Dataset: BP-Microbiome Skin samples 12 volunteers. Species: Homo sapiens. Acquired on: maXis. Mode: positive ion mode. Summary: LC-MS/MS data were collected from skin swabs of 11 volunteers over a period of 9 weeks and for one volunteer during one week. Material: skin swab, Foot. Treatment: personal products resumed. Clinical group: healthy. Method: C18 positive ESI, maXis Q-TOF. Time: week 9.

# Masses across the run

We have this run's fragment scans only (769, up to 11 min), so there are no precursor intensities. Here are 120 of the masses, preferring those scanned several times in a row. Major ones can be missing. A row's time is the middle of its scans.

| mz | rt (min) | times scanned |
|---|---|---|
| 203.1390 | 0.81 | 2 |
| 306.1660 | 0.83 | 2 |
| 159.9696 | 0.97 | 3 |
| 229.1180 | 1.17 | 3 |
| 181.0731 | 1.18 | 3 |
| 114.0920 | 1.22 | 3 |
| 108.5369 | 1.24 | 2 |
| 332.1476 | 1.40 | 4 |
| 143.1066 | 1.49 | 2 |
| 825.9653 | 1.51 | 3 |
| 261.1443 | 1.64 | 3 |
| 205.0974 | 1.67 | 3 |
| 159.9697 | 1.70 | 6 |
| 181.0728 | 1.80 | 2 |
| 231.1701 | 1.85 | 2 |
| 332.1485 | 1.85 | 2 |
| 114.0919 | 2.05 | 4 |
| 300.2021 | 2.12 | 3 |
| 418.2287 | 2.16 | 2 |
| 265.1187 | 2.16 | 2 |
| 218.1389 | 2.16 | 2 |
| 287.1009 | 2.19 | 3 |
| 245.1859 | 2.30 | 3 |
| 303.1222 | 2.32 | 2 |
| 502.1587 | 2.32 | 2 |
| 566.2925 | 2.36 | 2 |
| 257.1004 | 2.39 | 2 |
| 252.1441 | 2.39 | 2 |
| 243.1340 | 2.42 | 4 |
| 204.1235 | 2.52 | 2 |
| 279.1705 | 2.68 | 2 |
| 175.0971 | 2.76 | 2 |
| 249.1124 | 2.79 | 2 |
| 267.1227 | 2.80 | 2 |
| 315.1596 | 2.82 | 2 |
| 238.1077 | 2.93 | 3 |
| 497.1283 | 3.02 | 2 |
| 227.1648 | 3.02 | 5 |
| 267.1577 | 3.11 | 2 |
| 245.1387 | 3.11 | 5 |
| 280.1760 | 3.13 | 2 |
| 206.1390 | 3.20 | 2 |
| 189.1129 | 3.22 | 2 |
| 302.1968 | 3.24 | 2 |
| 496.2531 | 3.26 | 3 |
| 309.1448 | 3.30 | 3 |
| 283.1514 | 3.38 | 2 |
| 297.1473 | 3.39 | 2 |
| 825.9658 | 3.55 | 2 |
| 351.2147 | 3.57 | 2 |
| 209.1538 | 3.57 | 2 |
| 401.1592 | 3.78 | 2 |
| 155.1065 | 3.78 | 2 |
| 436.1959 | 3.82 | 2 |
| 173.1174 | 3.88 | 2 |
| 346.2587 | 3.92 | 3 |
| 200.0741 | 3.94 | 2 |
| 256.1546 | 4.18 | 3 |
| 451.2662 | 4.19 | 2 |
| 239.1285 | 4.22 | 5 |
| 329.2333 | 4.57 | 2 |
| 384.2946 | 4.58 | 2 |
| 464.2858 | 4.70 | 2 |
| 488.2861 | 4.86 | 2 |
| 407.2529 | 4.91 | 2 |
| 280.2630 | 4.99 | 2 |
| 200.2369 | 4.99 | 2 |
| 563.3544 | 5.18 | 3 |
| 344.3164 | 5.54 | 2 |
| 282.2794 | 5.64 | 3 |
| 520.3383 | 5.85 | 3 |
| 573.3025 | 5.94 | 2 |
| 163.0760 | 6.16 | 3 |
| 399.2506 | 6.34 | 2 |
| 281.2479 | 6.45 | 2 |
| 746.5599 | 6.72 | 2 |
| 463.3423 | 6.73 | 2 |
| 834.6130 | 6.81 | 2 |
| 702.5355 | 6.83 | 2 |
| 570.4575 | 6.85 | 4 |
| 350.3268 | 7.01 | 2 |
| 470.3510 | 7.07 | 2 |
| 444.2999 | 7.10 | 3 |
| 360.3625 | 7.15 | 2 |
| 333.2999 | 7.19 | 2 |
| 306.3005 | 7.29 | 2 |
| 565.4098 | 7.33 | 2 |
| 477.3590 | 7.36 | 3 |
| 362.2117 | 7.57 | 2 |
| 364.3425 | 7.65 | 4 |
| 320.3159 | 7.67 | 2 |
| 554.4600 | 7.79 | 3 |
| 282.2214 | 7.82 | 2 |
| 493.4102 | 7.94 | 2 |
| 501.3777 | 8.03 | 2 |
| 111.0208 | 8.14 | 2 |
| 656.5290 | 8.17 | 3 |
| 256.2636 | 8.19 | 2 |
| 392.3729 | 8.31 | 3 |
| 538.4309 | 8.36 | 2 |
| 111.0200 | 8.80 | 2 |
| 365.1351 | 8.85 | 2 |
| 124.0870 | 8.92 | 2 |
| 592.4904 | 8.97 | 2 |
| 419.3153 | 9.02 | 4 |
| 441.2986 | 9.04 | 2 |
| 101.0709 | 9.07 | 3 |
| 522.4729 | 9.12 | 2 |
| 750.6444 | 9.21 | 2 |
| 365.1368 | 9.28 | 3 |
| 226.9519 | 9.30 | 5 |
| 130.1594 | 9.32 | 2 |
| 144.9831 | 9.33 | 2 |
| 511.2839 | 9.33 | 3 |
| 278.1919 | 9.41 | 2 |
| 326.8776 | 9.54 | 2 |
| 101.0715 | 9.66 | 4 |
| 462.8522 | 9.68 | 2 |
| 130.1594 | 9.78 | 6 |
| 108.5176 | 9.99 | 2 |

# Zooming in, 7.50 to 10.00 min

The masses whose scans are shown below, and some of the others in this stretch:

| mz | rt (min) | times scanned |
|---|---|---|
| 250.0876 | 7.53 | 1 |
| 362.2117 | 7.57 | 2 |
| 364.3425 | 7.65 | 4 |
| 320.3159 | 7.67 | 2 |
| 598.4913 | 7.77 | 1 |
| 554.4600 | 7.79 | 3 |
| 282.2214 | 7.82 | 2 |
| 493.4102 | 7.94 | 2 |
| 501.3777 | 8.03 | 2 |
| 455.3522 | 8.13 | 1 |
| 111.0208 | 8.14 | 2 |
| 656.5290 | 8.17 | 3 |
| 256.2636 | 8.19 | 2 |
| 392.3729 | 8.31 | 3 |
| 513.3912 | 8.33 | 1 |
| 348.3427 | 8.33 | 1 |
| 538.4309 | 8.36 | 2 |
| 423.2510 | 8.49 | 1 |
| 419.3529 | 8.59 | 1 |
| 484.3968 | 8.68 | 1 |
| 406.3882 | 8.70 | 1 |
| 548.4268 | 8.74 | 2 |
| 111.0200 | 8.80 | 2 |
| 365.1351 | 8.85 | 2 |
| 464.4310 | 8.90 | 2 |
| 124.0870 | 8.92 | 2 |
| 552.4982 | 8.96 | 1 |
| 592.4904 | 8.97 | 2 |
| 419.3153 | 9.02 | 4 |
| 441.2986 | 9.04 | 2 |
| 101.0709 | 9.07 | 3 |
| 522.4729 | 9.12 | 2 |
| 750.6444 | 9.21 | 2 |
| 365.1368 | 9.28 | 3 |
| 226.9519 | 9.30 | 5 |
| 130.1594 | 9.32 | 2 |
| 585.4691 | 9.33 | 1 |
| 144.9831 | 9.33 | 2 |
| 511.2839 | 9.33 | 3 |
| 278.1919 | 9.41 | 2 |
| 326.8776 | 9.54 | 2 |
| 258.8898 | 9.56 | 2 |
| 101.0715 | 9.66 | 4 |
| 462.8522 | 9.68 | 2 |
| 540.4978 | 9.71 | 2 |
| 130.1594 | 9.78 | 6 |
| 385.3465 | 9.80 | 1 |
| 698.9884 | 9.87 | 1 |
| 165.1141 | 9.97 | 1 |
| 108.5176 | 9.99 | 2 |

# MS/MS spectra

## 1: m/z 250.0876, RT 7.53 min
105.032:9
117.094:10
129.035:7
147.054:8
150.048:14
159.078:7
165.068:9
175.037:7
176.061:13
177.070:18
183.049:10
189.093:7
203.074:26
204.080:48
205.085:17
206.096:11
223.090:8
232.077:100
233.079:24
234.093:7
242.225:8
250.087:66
C16H12NO2+; most likely C16H11NO2 as [M+H]+. No structure assigned. This scan alone may not settle the call. Estimated probability 0.79.
Peaks: m/z 165.068 C13H9+ (loss of C3H3NO2) | m/z 177.070 C14H9+ (loss of C2H3NO2) | m/z 204.080 C15H10N+ (loss of CH2O2) | m/z 206.096 C15H12N+ (loss of CO2) | m/z 232.077 C16H10NO+ (loss of H2O) | m/z 250.087 precursor
Structure candidates for C16H11NO2 [M+H]+, most likely first: 2-Cyano-3,3-diphenylacrylic acid, N#CC(C(=O)O)=C(c1ccccc1)c1ccccc1 (15%) | none of these (85%)

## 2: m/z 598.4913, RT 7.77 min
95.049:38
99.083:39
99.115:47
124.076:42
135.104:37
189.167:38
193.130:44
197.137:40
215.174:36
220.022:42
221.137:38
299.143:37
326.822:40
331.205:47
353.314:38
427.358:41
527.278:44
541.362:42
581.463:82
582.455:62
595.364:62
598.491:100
Ion formula probably C31H68NO9+. This scan alone may not settle the call.

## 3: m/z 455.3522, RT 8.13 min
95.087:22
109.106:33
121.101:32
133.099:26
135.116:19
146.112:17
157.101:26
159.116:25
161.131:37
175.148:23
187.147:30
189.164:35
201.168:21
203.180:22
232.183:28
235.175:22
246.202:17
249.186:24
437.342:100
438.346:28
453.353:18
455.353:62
The ion is C30H47O3+. Estimated probability 0.99.
Peaks: m/z 95.087 C7H11+ | m/z 121.101 C9H13+ | m/z 135.116 C10H15+ | m/z 157.101 C12H13+ | m/z 159.116 C12H15+ | m/z 161.131 C12H17+ | m/z 175.148 C13H19+ | m/z 187.147 C14H19+ | m/z 189.164 C14H21+ | m/z 203.180 C15H23+ | m/z 249.186 C16H25O2+ | m/z 437.342 C30H45O2+ (loss of H2O) | m/z 455.353 precursor

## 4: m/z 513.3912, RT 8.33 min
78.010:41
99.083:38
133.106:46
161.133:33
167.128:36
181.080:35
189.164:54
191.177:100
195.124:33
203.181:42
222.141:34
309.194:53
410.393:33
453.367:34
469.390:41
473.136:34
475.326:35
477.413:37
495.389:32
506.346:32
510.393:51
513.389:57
Ion formula probably C33H53O4+. This scan alone may not settle the call. Some main peaks are unassigned, so the spectrum may be mixed.

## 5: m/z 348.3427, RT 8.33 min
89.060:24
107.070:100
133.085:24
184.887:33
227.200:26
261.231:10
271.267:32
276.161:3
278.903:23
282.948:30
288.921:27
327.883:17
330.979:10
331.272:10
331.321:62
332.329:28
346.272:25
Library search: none. No formula scored well. Low-mass fragments fit 107.070 C4H11O3+, 89.060 C4H9O2+. Possible markers: 89.060 (polyethylene glycol unit).

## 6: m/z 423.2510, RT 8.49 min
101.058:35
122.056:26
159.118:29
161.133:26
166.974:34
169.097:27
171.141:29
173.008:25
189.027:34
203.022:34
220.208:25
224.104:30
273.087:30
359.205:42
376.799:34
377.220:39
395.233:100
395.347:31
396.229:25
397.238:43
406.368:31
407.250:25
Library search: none. No formula scored well. Low-mass fragments fit 161.133 C12H17+.

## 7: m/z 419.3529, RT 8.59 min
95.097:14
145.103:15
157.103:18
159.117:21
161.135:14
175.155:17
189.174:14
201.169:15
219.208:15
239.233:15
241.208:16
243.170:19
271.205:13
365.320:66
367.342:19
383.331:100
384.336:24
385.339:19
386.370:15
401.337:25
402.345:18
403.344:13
The ion is C27H47O3+. Some main peaks are unassigned, so the spectrum may be mixed.

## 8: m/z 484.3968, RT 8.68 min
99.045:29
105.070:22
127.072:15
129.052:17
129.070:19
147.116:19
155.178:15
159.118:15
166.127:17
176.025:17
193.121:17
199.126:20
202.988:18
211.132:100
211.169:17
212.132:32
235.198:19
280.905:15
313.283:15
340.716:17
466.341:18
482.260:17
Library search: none. No formula scored well. Low-mass fragments fit 155.178 C11H23+, 129.070 C10H9+.

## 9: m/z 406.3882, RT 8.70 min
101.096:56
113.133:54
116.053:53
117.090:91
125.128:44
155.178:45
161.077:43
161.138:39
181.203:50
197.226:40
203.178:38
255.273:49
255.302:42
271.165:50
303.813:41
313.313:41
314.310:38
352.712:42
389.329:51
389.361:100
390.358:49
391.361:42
The ion is C23H52NO4+. This scan alone may not settle the call. Some main peaks are unassigned, so the spectrum may be mixed.

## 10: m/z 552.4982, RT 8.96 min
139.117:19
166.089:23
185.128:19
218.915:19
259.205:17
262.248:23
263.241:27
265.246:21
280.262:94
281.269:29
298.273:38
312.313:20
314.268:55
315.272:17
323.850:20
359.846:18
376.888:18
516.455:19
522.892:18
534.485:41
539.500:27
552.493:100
Ion formula probably C34H66NO4+. Some main peaks are unassigned, so the spectrum may be mixed.

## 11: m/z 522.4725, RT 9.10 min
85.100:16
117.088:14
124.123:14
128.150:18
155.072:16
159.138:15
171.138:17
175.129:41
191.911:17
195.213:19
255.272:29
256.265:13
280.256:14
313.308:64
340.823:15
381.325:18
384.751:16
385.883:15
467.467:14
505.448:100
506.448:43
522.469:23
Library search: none. No formula scored well. Losses from the precursor: NH3 to 505.448. Low-mass fragments fit 85.100 C6H13+.

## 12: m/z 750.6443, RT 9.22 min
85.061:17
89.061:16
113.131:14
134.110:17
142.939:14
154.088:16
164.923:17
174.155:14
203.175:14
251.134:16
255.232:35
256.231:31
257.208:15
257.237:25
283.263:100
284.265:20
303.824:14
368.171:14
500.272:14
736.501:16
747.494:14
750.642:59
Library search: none. No formula scored well. Low-mass fragments fit 113.131 C8H17+.

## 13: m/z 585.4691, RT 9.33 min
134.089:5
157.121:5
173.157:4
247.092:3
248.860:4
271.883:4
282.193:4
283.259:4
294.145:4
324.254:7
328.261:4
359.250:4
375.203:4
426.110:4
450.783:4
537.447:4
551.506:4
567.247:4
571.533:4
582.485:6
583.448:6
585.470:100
The ion is C32H66NaO7+. Another ion of the same compound would help confirm this.

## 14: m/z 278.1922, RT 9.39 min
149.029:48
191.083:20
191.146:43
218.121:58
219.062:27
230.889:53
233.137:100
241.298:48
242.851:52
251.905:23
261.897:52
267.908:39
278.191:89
Ion formula probably C20H24N+. This scan alone may not settle the call. Some main peaks are unassigned, so the spectrum may be mixed.

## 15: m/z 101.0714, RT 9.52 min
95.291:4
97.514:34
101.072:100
Ion formula probably C4H9N2O+. This scan alone may not settle the call.

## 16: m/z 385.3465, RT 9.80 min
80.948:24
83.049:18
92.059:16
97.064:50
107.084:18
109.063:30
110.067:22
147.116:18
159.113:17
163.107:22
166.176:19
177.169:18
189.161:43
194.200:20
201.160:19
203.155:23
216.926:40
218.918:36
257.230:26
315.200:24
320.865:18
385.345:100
Ion formula probably C27H45O+. Some main peaks are unassigned, so the spectrum may be mixed.

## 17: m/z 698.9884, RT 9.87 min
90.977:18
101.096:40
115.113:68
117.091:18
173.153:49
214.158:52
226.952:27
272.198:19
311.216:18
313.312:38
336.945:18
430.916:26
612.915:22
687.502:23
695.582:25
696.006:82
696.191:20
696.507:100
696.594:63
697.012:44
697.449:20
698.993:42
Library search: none. No formula scored well. Low-mass fragments fit 115.113 C7H15O+.

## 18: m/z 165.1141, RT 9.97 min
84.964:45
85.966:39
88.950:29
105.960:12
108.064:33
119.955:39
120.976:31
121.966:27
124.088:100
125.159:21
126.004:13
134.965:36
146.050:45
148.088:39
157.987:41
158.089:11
Ion formula probably C8H13N4+. This scan alone may not settle the call. Some main peaks are unassigned, so the spectrum may be mixed.

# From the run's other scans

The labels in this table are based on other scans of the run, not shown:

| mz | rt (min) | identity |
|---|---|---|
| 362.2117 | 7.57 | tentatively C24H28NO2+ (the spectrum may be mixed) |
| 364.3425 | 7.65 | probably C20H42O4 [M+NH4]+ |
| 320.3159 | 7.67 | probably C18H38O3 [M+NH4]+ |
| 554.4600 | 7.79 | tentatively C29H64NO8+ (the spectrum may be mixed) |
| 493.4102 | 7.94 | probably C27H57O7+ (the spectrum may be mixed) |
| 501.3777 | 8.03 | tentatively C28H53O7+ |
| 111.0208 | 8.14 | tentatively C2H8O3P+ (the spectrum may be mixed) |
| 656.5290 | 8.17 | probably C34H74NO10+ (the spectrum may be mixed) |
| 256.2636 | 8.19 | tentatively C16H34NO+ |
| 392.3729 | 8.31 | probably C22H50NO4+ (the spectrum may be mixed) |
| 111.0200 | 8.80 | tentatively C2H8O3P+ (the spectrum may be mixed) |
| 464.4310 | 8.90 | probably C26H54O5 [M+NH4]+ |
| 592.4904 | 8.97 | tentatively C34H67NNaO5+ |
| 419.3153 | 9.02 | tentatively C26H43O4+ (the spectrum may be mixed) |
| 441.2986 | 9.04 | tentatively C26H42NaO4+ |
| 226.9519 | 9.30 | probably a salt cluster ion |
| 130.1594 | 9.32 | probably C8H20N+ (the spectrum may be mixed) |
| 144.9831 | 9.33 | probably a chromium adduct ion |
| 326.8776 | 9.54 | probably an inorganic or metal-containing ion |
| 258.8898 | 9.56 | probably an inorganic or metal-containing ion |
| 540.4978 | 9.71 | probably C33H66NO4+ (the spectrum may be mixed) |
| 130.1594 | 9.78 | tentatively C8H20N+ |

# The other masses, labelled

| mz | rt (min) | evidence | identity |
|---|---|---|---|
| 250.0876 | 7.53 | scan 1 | probably C16H11NO2 [M+H]+ |
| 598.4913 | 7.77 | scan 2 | tentatively C31H68NO9+ |
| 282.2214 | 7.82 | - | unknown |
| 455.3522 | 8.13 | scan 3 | C30H47O3+ |
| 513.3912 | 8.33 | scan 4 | tentatively C33H53O4+ (the spectrum may be mixed) |
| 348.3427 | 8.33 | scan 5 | unknown |
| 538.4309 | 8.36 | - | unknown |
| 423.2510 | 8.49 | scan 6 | unknown |
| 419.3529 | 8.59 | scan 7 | probably C27H47O3+ (the spectrum may be mixed) |
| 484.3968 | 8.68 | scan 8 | unknown |
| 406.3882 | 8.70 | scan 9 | probably C23H52NO4+ (the spectrum may be mixed) |
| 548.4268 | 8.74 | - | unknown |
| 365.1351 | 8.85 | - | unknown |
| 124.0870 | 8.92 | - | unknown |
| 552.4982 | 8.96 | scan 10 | tentatively C34H66NO4+ (the spectrum may be mixed) |
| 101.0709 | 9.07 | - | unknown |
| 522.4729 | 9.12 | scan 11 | unknown |
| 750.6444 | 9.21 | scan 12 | unknown |
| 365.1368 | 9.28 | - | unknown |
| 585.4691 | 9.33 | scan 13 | probably C32H66NaO7+ |
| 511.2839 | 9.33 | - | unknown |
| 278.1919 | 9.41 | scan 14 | tentatively C20H24N+ (the spectrum may be mixed) |
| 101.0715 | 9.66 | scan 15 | tentatively C4H9N2O+ |
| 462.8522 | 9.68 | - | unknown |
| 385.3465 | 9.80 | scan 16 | tentatively C27H45O+ (the spectrum may be mixed) |
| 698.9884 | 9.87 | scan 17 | unknown |
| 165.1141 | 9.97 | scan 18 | tentatively C8H13N4+ (the spectrum may be mixed) |
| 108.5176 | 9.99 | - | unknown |